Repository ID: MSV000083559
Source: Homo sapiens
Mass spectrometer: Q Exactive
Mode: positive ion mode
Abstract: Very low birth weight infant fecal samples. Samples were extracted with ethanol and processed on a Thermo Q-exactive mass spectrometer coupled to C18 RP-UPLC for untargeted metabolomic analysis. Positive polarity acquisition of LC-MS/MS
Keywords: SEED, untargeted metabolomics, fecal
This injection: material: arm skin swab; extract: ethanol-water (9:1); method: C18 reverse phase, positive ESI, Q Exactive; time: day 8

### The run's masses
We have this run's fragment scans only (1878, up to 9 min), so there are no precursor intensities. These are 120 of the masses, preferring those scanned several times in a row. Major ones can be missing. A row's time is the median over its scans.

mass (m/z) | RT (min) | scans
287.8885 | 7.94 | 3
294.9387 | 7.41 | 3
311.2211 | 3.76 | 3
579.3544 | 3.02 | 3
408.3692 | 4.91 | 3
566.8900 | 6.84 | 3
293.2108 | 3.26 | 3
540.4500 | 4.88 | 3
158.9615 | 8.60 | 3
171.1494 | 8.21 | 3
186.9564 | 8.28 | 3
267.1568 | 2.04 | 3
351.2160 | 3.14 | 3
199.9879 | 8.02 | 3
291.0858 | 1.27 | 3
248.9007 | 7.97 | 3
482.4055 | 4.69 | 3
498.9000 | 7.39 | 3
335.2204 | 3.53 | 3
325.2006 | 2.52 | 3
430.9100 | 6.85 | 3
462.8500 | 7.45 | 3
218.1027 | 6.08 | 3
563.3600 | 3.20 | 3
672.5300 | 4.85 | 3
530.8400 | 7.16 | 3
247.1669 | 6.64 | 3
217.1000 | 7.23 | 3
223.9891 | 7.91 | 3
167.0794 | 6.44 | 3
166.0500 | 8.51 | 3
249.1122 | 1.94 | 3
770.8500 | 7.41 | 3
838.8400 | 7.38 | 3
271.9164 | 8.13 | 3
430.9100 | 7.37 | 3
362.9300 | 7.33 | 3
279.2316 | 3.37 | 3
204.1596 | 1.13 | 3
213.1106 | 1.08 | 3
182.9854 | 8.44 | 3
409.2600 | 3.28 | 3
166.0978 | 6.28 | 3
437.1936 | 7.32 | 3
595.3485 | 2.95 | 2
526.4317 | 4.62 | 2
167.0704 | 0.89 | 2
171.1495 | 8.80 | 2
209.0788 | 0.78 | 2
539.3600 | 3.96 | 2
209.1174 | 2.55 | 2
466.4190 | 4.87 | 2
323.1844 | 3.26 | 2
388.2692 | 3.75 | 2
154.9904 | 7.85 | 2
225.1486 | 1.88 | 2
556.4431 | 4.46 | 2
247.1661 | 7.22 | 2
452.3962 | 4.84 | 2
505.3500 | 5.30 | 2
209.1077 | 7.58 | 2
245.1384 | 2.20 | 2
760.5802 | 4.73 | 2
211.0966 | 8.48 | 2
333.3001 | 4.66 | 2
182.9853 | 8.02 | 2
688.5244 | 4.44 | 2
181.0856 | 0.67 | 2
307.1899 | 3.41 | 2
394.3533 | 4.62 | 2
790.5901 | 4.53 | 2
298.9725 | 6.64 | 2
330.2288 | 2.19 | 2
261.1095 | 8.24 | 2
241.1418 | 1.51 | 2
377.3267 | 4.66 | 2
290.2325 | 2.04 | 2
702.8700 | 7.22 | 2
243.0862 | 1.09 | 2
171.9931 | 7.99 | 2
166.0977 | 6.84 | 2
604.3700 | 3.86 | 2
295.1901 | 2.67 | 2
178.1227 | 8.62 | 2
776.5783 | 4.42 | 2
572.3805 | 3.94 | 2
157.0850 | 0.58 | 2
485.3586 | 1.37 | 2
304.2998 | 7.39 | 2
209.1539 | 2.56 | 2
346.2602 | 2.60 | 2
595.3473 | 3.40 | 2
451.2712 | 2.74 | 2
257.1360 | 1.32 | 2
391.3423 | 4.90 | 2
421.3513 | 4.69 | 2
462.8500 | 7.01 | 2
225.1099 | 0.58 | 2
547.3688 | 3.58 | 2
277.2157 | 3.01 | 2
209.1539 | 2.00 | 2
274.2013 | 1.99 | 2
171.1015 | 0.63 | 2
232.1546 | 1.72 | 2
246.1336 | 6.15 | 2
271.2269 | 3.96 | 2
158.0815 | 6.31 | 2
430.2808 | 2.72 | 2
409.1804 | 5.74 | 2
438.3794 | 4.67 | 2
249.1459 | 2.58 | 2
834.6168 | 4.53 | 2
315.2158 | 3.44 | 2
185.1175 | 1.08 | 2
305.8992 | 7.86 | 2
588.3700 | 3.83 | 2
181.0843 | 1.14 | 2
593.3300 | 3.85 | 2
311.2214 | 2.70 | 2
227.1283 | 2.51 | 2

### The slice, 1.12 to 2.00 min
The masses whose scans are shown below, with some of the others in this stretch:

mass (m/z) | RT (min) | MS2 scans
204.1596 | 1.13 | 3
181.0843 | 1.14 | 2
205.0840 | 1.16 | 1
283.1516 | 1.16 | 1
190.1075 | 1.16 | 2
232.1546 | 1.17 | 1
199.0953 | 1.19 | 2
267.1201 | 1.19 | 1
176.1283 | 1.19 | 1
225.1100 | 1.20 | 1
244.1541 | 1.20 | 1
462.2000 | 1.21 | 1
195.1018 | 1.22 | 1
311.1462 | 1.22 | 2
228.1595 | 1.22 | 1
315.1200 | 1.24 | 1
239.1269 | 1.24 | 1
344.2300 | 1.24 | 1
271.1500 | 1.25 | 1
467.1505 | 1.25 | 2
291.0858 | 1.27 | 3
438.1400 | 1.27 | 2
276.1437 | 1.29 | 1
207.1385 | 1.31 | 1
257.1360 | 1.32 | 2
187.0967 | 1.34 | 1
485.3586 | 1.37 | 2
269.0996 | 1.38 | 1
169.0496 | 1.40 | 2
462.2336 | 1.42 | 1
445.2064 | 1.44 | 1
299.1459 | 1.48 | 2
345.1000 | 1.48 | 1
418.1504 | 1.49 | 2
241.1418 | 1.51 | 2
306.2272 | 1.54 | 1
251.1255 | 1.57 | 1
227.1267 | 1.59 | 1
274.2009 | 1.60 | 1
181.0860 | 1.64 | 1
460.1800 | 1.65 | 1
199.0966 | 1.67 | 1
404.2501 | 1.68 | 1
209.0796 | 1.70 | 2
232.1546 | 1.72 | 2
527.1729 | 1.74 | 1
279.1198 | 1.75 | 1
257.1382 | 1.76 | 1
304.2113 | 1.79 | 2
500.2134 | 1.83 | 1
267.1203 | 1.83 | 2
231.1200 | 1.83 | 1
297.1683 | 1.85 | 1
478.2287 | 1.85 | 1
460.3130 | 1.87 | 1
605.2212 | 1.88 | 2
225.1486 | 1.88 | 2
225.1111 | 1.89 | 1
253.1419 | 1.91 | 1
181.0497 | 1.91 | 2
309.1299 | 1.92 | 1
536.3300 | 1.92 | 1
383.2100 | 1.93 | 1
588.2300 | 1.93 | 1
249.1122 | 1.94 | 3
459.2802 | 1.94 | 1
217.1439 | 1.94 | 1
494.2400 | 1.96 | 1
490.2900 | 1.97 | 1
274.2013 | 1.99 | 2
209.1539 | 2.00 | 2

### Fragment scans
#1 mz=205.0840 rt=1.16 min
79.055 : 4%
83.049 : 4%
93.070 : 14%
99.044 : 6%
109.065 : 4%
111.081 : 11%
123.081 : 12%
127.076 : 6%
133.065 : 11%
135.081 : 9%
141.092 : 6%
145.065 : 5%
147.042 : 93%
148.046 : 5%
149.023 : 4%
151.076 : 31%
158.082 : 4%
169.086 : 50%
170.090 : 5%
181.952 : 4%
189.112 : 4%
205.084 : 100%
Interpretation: Ion formula probably C10H14NaO3+. (p = 0.65).
Fragment ions: 79.055 C6H7+ | 83.049 C5H7O+ | 93.070 C7H9+ | 99.044 C5H7O2+ | 109.065 C7H9O+ loss of C3H5NaO2 | 111.081 C7H11O+ loss of C3H3NaO2 | 127.076 C7H11O2+ loss of C3H3NaO | 133.065 C9H9O+ | 135.081 C9H11O+ loss of CH3NaO2 | 141.092 C8H13O2+ loss of C2HNaO | 145.065 C10H9O+ | 147.042 C7H8NaO2+ loss of C3H6O | 151.076 C9H11O2+ loss of CH3NaO | 169.086 C9H13O3+ loss of CHNa | 205.084 precursor
Possible structures for C10H14O3 [M+Na]+ (probability): 0.05 2,2,6-trimethyl-7,7a-dihydro-3aH-1,3-benzodioxol-4-one, CC1=CC(=O)C2OC(C)(C)OC2C1 | 0.04 2,2-dimethyl-4,4a,8,8a-tetrahydro-1,3-benzodioxin-5-one, CC1(C)OCC2C(=O)C=CCC2O1 | 0.03 2,2,3a-trimethyl-4,7a-dihydro-1,3-benzodioxol-5-one, CC1(C)OC2C=CC(=O)CC2(C)O1 | 0.88 none of these

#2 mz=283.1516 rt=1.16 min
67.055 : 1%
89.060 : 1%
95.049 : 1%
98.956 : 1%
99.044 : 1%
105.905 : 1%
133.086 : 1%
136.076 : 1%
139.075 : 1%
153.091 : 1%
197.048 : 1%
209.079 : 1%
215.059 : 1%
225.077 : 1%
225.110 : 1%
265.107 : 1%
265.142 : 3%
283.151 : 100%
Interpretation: Likely formula C13H24O5 ([M+Na]+, ion C13H24NaO5+). This scan alone may not settle the call. (p = 0.83).
Fragment ions: 67.055 C5H7+ | 89.060 C4H9O2+ | 95.049 C6H7O+ | 99.044 C5H7O2+ | 133.086 C6H13O3+ | 139.075 C8H11O2+ | 153.091 C9H13O2+ | 209.079 C9H14NaO4+ loss of C4H10O | 225.110 C10H18NaO4+ loss of C3H6O | 265.142 C13H22NaO4+ loss of H2O | 283.151 precursor

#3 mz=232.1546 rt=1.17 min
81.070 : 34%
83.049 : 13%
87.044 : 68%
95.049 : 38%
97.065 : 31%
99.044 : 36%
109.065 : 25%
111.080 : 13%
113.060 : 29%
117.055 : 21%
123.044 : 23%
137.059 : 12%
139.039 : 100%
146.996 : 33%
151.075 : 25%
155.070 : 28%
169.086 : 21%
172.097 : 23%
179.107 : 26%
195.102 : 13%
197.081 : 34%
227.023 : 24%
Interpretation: Ion formula probably C11H22NO4+. (p = 0.83).
Fragment ions: 81.070 C6H9+ | 83.049 C5H7O+ | 87.044 C4H7O2+ | 95.049 C6H7O+ | 97.065 C6H9O+ | 99.044 C5H7O2+ | 109.065 C7H9O+ | 111.080 C7H11O+ | 113.060 C6H9O2+ | 117.055 C5H9O3+ | 123.044 C7H7O2+ | 137.059 C8H9O2+ | 151.075 C9H11O2+ | 155.070 C8H11O3+ | 169.086 C9H13O3+ | 172.097 C8H14NO3+ loss of C3H8O | 179.107 C11H15O2+ loss of 2 H2O + NH3

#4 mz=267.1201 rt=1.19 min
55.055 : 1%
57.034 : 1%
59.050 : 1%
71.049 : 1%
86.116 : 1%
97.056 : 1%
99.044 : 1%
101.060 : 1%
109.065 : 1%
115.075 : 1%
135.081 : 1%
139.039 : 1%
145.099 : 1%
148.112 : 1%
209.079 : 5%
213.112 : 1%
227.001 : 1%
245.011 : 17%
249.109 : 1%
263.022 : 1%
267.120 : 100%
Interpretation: Likely formula C12H20O5 ([M+Na]+, ion C12H20NaO5+).

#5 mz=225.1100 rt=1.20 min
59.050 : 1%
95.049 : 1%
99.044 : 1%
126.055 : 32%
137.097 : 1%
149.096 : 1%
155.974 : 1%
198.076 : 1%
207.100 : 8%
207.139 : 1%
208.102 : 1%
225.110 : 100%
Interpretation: Ion formula probably C10H18NaO4+. This scan alone may not settle the call.

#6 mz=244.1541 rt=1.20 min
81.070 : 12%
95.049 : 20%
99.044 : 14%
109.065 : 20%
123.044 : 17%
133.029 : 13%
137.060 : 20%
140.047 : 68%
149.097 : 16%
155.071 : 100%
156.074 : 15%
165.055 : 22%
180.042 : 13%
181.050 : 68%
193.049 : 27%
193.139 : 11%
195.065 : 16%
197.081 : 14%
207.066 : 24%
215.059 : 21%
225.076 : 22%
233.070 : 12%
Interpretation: Likely formula C12H18O4 ([M+NH4]+, ion C12H22NO4+).

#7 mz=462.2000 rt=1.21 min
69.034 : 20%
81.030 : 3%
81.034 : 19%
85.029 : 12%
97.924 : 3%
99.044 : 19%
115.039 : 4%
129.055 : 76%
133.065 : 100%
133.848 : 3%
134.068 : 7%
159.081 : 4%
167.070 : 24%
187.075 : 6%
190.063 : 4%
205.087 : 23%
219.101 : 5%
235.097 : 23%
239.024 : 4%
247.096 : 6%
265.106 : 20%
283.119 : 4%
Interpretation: Likely formula C20H28O11 ([M+NH4]+, ion C20H32NO11+). (p = 0.79).
Fragment ions: 69.034 C4H5O+ | 81.034 C5H5O+ | 85.029 C4H5O2+ | 99.044 C5H7O2+ | 129.055 C6H9O3+ | 133.065 C9H9O+ | 159.081 C11H11O+ | 167.070 C9H11O3+ | 187.075 C12H11O2+ | 205.087 C12H13O3+ | 219.101 C13H15O3+ | 235.097 C13H15O4+ | 247.096 C14H15O4+ | 265.106 C14H17O5+

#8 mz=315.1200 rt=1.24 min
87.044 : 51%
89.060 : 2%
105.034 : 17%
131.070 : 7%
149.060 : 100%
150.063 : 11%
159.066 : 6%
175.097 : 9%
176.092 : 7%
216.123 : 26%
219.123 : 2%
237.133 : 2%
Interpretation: Ranked ion formulas (unconfirmed): C13H19N2O7+ 0.29. Low-mass fragments fit 87.044 C4H7O2+.

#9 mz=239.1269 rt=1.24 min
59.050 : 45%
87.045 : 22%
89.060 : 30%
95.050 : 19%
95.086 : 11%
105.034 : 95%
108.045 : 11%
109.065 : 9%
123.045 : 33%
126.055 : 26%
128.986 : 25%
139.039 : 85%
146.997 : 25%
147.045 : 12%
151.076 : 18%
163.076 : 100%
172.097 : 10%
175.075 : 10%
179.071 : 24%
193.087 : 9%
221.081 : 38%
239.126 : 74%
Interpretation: Ranked ion formulas (unconfirmed): C13H19O4+ 0.60. The first would be C13H18O4 as [M+H]+. If C13H19O4+: assigned ions: 193.087 C11H13O3+, 179.071 C10H11O3+, 175.075 C11H11O2+, 163.076 C10H11O2+, 151.076 C9H11O2+, 139.039 C7H7O3+, 123.045 C7H7O2+, 109.065 C7H9O+, 105.034 C7H5O+, 95.086 C7H11+, 95.050 C6H7O+, 89.060 C4H9O2+, 87.045 C4H7O2+, 59.050 C3H7O+.

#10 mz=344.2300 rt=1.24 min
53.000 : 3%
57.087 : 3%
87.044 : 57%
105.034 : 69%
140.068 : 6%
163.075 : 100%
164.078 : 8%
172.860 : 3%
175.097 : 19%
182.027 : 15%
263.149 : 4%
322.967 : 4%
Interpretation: Likely heptaethylene glycol, OCCOCCOCCOCCOCCOCCOCCO (C14H30O8, [M+NH4]+). (p = 0.71).
Fragment ions: 87.044 C4H7O2+ | 105.034 C7H5O+ | 163.075 C10H11O2+ | 175.097 C8H15O4+ | 263.149 C12H23O6+
Possible structures for C14H30O8 [M+NH4]+ (probability): 0.71 heptaethylene glycol, OCCOCCOCCOCCOCCOCCOCCO | 0.29 none of these

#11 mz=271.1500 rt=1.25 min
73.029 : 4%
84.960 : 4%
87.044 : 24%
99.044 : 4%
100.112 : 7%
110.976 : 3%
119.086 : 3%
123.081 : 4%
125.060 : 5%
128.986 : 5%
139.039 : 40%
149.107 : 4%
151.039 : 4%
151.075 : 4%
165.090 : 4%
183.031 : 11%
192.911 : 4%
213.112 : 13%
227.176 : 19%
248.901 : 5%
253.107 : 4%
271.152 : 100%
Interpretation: Low-mass fragments fit 119.086 C9H11+, 87.044 C4H7O2+, 73.029 C3H5O2+.

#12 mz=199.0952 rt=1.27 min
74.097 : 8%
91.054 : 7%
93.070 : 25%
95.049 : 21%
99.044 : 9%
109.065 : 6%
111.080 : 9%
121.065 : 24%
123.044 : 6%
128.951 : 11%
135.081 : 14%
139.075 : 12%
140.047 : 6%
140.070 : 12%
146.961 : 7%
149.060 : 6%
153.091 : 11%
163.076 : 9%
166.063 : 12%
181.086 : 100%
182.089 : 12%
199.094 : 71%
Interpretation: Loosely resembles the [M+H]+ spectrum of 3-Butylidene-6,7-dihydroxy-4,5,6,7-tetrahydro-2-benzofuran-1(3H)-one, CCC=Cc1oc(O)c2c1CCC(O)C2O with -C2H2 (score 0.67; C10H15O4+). Mass differences fit C2H4O2 to 139.075. Low-mass fragments fit 93.070 C7H9+, 91.054 C7H7+.

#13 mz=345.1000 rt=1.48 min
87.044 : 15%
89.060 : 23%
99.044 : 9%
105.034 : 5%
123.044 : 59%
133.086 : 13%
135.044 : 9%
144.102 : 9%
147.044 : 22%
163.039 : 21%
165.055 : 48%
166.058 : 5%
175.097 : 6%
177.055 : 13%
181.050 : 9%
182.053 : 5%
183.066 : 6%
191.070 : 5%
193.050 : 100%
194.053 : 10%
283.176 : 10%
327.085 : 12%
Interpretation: Likely formula C18H16O7 ([M+H]+, ion C18H17O7+). (p = 0.80).
Fragment ions: 87.044 C4H7O2+ | 89.060 C4H9O2+ | 99.044 C5H7O2+ | 105.034 C7H5O+ | 123.044 C7H7O2+ | 135.044 C8H7O2+ | 147.044 C9H7O2+ | 163.039 C9H7O3+ | 165.055 C9H9O3+ | 177.055 C10H9O3+ | 181.050 C9H9O4+ | 183.066 C9H11O4+ | 191.070 C11H11O3+ | 193.050 C10H9O4+ | 327.085 C18H15O6+ loss of H2O

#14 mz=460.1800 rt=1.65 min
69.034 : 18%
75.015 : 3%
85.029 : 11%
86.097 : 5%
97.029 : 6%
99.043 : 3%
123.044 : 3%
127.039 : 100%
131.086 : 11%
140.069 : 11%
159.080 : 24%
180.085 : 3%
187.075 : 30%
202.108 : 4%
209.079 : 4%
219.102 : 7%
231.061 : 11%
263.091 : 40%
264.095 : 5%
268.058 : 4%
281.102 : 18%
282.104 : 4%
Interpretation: Likely formula C20H26O11 ([M+NH4]+, ion C20H30NO11+). (p = 0.95).
Fragment ions: 69.034 C4H5O+ | 85.029 C4H5O2+ | 97.029 C5H5O2+ | 127.039 C6H7O3+ | 131.086 C10H11+ | 159.080 C11H11O+ | 187.075 C12H11O2+ | 219.102 C13H15O3+ | 263.091 C14H15O5+ | 281.102 C14H17O6+

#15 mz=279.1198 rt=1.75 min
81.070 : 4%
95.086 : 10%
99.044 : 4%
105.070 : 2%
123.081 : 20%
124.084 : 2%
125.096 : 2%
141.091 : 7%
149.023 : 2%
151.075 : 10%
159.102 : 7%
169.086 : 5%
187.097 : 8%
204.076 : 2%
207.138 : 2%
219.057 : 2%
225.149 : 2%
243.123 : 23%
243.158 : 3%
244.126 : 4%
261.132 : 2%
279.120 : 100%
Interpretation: Likely formula C13H20O5 ([M+Na]+, ion C13H20NaO5+). (p = 0.92).
Fragment ions: 81.070 C6H9+ | 95.086 C7H11+ | 99.044 C5H7O2+ | 105.070 C8H9+ | 125.096 C8H13O+ | 141.091 C8H13O2+ | 149.023 C8H5O3+ | 151.075 C9H11O2+ | 159.102 C8H15O3+ | 169.086 C9H13O3+ | 187.097 C9H15O4+ loss of C4H5NaO | 243.123 C12H19O5+ loss of CHNa | 279.120 precursor

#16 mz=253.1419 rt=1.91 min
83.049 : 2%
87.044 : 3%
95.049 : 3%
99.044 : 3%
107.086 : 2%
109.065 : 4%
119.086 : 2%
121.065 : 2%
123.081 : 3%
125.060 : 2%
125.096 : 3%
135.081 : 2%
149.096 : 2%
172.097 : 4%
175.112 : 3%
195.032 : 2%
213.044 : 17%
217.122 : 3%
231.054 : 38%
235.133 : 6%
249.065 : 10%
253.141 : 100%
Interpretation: Mass differences fit H2O to 235.133. Low-mass fragments fit 119.086 C9H11+, 107.086 C8H11+, 87.044 C4H7O2+.

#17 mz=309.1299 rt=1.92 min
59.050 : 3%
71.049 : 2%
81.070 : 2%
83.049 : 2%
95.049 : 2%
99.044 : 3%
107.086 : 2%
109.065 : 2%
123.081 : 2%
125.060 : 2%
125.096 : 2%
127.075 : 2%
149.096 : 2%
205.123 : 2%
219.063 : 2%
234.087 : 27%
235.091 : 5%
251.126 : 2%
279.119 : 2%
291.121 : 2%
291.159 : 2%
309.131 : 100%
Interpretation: Tentatively COc1cc(CCCO)cc(OC)c1OC(CO)CO (C14H22O6, [M+Na]+). (p = 0.51). Likely class: Benzene and substituted derivatives.
Fragment ions: 59.050 C3H7O+ | 71.049 C4H7O+ | 81.070 C6H9+ | 83.049 C5H7O+ | 95.049 C6H7O+ | 99.044 C5H7O2+ | 107.086 C8H11+ | 109.065 C7H9O+ | 125.060 C7H9O2+ | 125.096 C8H13O+ | 127.075 C7H11O2+ | 149.096 C10H13O+ | 205.123 C13H17O2+ | 219.063 C10H12NaO4+ loss of C4H10O2 | 234.087 C11H15NaO4+• | 251.126 C12H20NaO4+ loss of C2H2O2 | 279.119 C13H20NaO5+ loss of CH2O | 291.121 C14H20NaO5+ loss of H2O | 309.131 precursor
Possible structures for C14H22O6 [M+Na]+ (probability): 0.51 COc1cc(CCCO)cc(OC)c1OC(CO)CO | 0.49 none of these

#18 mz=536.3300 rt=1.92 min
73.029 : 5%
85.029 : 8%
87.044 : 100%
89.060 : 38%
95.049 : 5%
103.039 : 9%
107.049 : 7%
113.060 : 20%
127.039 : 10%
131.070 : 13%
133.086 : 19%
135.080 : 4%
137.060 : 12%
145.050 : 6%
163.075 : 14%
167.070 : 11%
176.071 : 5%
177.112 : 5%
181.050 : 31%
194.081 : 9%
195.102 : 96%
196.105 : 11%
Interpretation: Likely formula C22H46O13 ([M+NH4]+, ion C22H50NO13+). This scan alone may not settle the call. (p = 0.72).
Fragment ions: 73.029 C3H5O2+ | 85.029 C4H5O2+ | 87.044 C4H7O2+ | 89.060 C4H9O2+ | 95.049 C6H7O+ | 103.039 C4H7O3+ | 107.049 C7H7O+ | 113.060 C6H9O2+ | 127.039 C6H7O3+ | 131.070 C6H11O3+ | 133.086 C6H13O3+ | 135.080 C9H11O+ | 137.060 C8H9O2+ | 145.050 C6H9O4+ | 163.075 C10H11O2+ | 167.070 C9H11O3+ | 176.071 C10H10NO2+ | 177.112 C8H17O4+ | 181.050 C9H9O4+ | 194.081 C10H12NO3+ | 195.102 C11H15O3+

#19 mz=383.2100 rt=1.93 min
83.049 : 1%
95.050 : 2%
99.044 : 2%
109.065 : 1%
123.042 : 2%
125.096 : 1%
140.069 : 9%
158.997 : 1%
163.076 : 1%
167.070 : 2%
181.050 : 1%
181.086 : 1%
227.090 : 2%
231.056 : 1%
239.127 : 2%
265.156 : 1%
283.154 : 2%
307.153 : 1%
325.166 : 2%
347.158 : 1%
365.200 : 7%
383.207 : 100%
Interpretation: Mass differences fit H2O to 365.200. Low-mass fragments fit 95.050 C6H7O+, 83.049 C5H7O+.

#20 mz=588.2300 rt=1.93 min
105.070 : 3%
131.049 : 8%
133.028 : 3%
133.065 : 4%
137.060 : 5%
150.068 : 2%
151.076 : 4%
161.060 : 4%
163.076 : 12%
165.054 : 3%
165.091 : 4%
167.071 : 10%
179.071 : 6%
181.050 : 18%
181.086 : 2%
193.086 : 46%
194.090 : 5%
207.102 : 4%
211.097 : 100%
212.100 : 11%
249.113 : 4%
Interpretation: Likely formula C26H34O14 ([M+NH4]+, ion C26H38NO14+). (p = 0.96).
Fragment ions: 131.049 C9H7O+ | 133.065 C9H9O+ | 137.060 C8H9O2+ | 163.076 C10H11O2+ | 167.071 C9H11O3+ | 179.071 C10H11O3+ | 181.050 C9H9O4+ | 193.086 C11H13O3+ | 207.102 C12H15O3+ | 211.097 C11H15O4+

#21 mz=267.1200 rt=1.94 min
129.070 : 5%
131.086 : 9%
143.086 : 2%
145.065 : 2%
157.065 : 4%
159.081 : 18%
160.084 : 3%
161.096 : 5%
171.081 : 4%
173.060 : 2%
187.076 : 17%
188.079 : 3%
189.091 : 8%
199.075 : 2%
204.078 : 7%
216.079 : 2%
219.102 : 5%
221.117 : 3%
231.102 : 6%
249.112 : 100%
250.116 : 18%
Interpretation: Ion formula probably C12H20NaO5+. This scan alone may not settle the call.

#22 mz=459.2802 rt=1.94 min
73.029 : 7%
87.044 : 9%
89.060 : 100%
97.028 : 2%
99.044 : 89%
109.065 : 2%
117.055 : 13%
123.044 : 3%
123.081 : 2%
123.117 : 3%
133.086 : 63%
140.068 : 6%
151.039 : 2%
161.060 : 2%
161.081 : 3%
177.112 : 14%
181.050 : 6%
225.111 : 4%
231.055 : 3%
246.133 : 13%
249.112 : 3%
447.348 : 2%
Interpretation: Likely decaethylene glycol, OCCOCCOCCOCCOCCOCCOCCOCCOCCOCCO (C20H42O11, [M+H]+). (p = 0.75). Likely class: Organooxygen compounds.
Fragment ions: 73.029 C3H5O2+ | 87.044 C4H7O2+ | 89.060 C4H9O2+ (*CCOCCO) | 99.044 C5H7O2+ | 117.055 C5H9O3+ | 133.086 C6H13O3+ (*CCOCCOCCO) | 177.112 C8H17O4+ (*CCOCCOCCOCCO) | 181.050 C9H9O4+
Possible structures for C20H42O11 [M+H]+ (probability): 0.75 decaethylene glycol, OCCOCCOCCOCCOCCOCCOCCOCCOCCOCCO | 0.25 none of these

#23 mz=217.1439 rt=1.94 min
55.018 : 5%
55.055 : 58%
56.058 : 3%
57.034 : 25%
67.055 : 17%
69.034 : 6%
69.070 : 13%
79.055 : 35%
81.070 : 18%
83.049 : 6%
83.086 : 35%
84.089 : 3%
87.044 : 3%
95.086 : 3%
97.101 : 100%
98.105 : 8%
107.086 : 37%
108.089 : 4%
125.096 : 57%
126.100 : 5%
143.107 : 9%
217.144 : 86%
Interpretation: A weak lead: MG 8:0;O, C11H22O5, [M+H-H2O]+. (p = 0.78).
Fragment ions: 55.018 C3H3O+ | 55.055 C4H7+ | 57.034 C3H5O+ | 67.055 C5H7+ | 69.034 C4H5O+ | 69.070 C5H9+ | 79.055 C6H7+ | 81.070 C6H9+ | 83.049 C5H7O+ | 83.086 C6H11+ | 97.101 C7H13+ | 107.086 C8H11+ | 125.096 C8H13O+ loss of C3H8O3 | 143.107 C8H15O2+ loss of C3H6O2 | 217.144 precursor

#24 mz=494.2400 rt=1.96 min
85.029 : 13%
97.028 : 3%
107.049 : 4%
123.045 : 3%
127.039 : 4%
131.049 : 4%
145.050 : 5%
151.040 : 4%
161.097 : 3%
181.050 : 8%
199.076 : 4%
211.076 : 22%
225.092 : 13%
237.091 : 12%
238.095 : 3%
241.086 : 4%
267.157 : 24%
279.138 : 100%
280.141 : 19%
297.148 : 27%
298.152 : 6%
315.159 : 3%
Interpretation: Likely formula C25H32O9 ([M+NH4]+, ion C25H36NO9+).

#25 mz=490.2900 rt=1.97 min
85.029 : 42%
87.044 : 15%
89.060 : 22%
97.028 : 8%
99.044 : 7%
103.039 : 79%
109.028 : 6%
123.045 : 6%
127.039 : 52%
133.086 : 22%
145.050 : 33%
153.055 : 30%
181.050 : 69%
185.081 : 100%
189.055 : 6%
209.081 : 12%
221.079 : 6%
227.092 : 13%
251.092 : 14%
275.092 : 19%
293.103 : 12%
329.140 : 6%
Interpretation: Low-mass fragments fit 153.055 C8H9O3+, 123.045 C7H7O2+, 103.039 C4H7O3+, 89.060 C4H9O2+, 87.044 C4H7O2+, 85.029 C4H5O2+. Often a marker: 89.060 (polyethylene glycol unit); isomers are possible.

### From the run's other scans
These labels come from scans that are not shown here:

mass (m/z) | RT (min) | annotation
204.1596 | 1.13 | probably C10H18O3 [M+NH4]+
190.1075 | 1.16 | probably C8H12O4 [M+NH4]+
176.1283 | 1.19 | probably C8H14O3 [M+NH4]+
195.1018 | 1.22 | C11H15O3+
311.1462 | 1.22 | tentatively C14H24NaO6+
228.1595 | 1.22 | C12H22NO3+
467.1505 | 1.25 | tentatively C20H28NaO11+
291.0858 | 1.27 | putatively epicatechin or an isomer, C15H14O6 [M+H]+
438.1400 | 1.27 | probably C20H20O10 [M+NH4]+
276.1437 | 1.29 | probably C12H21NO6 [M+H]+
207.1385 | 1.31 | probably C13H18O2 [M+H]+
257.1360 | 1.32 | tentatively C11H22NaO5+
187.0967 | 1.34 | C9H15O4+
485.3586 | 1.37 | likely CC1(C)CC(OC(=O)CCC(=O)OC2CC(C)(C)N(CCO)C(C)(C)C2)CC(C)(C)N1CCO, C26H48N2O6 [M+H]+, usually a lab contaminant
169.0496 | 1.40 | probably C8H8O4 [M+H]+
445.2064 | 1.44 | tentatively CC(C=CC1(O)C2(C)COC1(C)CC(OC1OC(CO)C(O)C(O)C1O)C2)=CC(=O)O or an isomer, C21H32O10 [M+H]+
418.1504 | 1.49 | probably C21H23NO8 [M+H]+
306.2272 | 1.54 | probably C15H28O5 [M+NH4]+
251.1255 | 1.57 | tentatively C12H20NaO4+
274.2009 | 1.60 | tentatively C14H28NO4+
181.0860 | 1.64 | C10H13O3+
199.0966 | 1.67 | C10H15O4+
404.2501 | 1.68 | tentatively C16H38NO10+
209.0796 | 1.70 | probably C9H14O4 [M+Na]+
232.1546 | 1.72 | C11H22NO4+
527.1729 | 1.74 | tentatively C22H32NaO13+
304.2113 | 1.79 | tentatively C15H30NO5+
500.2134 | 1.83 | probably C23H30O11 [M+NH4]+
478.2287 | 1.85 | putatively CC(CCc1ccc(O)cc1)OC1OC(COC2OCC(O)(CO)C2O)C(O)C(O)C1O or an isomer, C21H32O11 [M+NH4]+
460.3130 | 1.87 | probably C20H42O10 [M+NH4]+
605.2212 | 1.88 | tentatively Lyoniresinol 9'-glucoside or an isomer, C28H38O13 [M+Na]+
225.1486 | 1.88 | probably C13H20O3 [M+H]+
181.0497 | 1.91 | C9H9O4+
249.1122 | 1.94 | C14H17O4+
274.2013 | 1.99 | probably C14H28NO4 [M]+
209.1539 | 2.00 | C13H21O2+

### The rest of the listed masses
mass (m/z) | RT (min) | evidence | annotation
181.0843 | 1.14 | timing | probably [M+Na]+ of the molecule that gives 176.1283 (C8H14O3)
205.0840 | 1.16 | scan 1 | tentatively C10H14NaO3+
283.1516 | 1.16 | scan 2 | probably C13H24O5 [M+Na]+
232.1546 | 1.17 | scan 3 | tentatively C11H22NO4+
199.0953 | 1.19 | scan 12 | unlabelled
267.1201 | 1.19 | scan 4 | probably C12H20O5 [M+Na]+
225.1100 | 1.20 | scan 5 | tentatively C10H18NaO4+
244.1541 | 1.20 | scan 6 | probably C12H18O4 [M+NH4]+
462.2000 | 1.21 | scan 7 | probably C20H28O11 [M+NH4]+
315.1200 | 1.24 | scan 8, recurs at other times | unlabelled (perhaps background, or a peak's tail)
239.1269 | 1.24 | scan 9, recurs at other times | unlabelled (perhaps background, or a peak's tail)
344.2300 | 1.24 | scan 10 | likely heptaethylene glycol, C14H30O8 [M+NH4]+, usually a lab contaminant
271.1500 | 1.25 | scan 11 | unlabelled
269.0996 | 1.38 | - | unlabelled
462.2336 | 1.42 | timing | probably [M+NH4]+ of the molecule that gives 445.2064 (C21H32O10)
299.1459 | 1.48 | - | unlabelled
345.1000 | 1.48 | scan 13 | probably C18H16O7 [M+H]+
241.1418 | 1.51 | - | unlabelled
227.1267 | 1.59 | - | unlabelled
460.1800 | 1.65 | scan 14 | probably C20H26O11 [M+NH4]+
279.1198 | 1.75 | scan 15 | probably C13H20O5 [M+Na]+
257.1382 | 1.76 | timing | probably [M+H]+ of the molecule that gives 279.1198 (C13H20O5)
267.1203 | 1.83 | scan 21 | tentatively C12H20NaO5+
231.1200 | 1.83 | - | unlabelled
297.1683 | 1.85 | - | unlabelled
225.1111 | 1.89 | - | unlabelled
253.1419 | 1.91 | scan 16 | unlabelled
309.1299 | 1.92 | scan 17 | tentatively COc1cc(CCCO)cc(OC)c1OC(CO)CO, C14H22O6 [M+Na]+
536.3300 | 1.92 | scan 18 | probably C22H46O13 [M+NH4]+
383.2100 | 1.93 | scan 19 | unlabelled
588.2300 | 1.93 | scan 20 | probably C26H34O14 [M+NH4]+
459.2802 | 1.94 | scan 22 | likely decaethylene glycol, C20H42O11 [M+H]+, usually a lab contaminant
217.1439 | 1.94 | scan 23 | tentatively MG 8:0;O, C11H22O5 [M+H-H2O]+
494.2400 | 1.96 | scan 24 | probably C25H32O9 [M+NH4]+
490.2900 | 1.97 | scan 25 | unlabelled

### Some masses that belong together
- At 1.19 min, 2 masses probably come from one molecule, C8H14O3: 176.1283 [M+NH4]+ and 181.0843 [M+Na]+.
- At 1.44 min, 2 masses probably come from one molecule, tentatively CC(C=CC1(O)C2(C)COC1(C)CC(OC1OC(CO)C(O)C(O)C1O)C2)=CC(=O)O or an isomer (C21H32O10): 445.2064 [M+H]+ and 462.2336 [M+NH4]+.
- At 1.75 min, 2 masses probably come from one molecule, C13H20O5: 279.1198 [M+Na]+ and 257.1382 [M+H]+.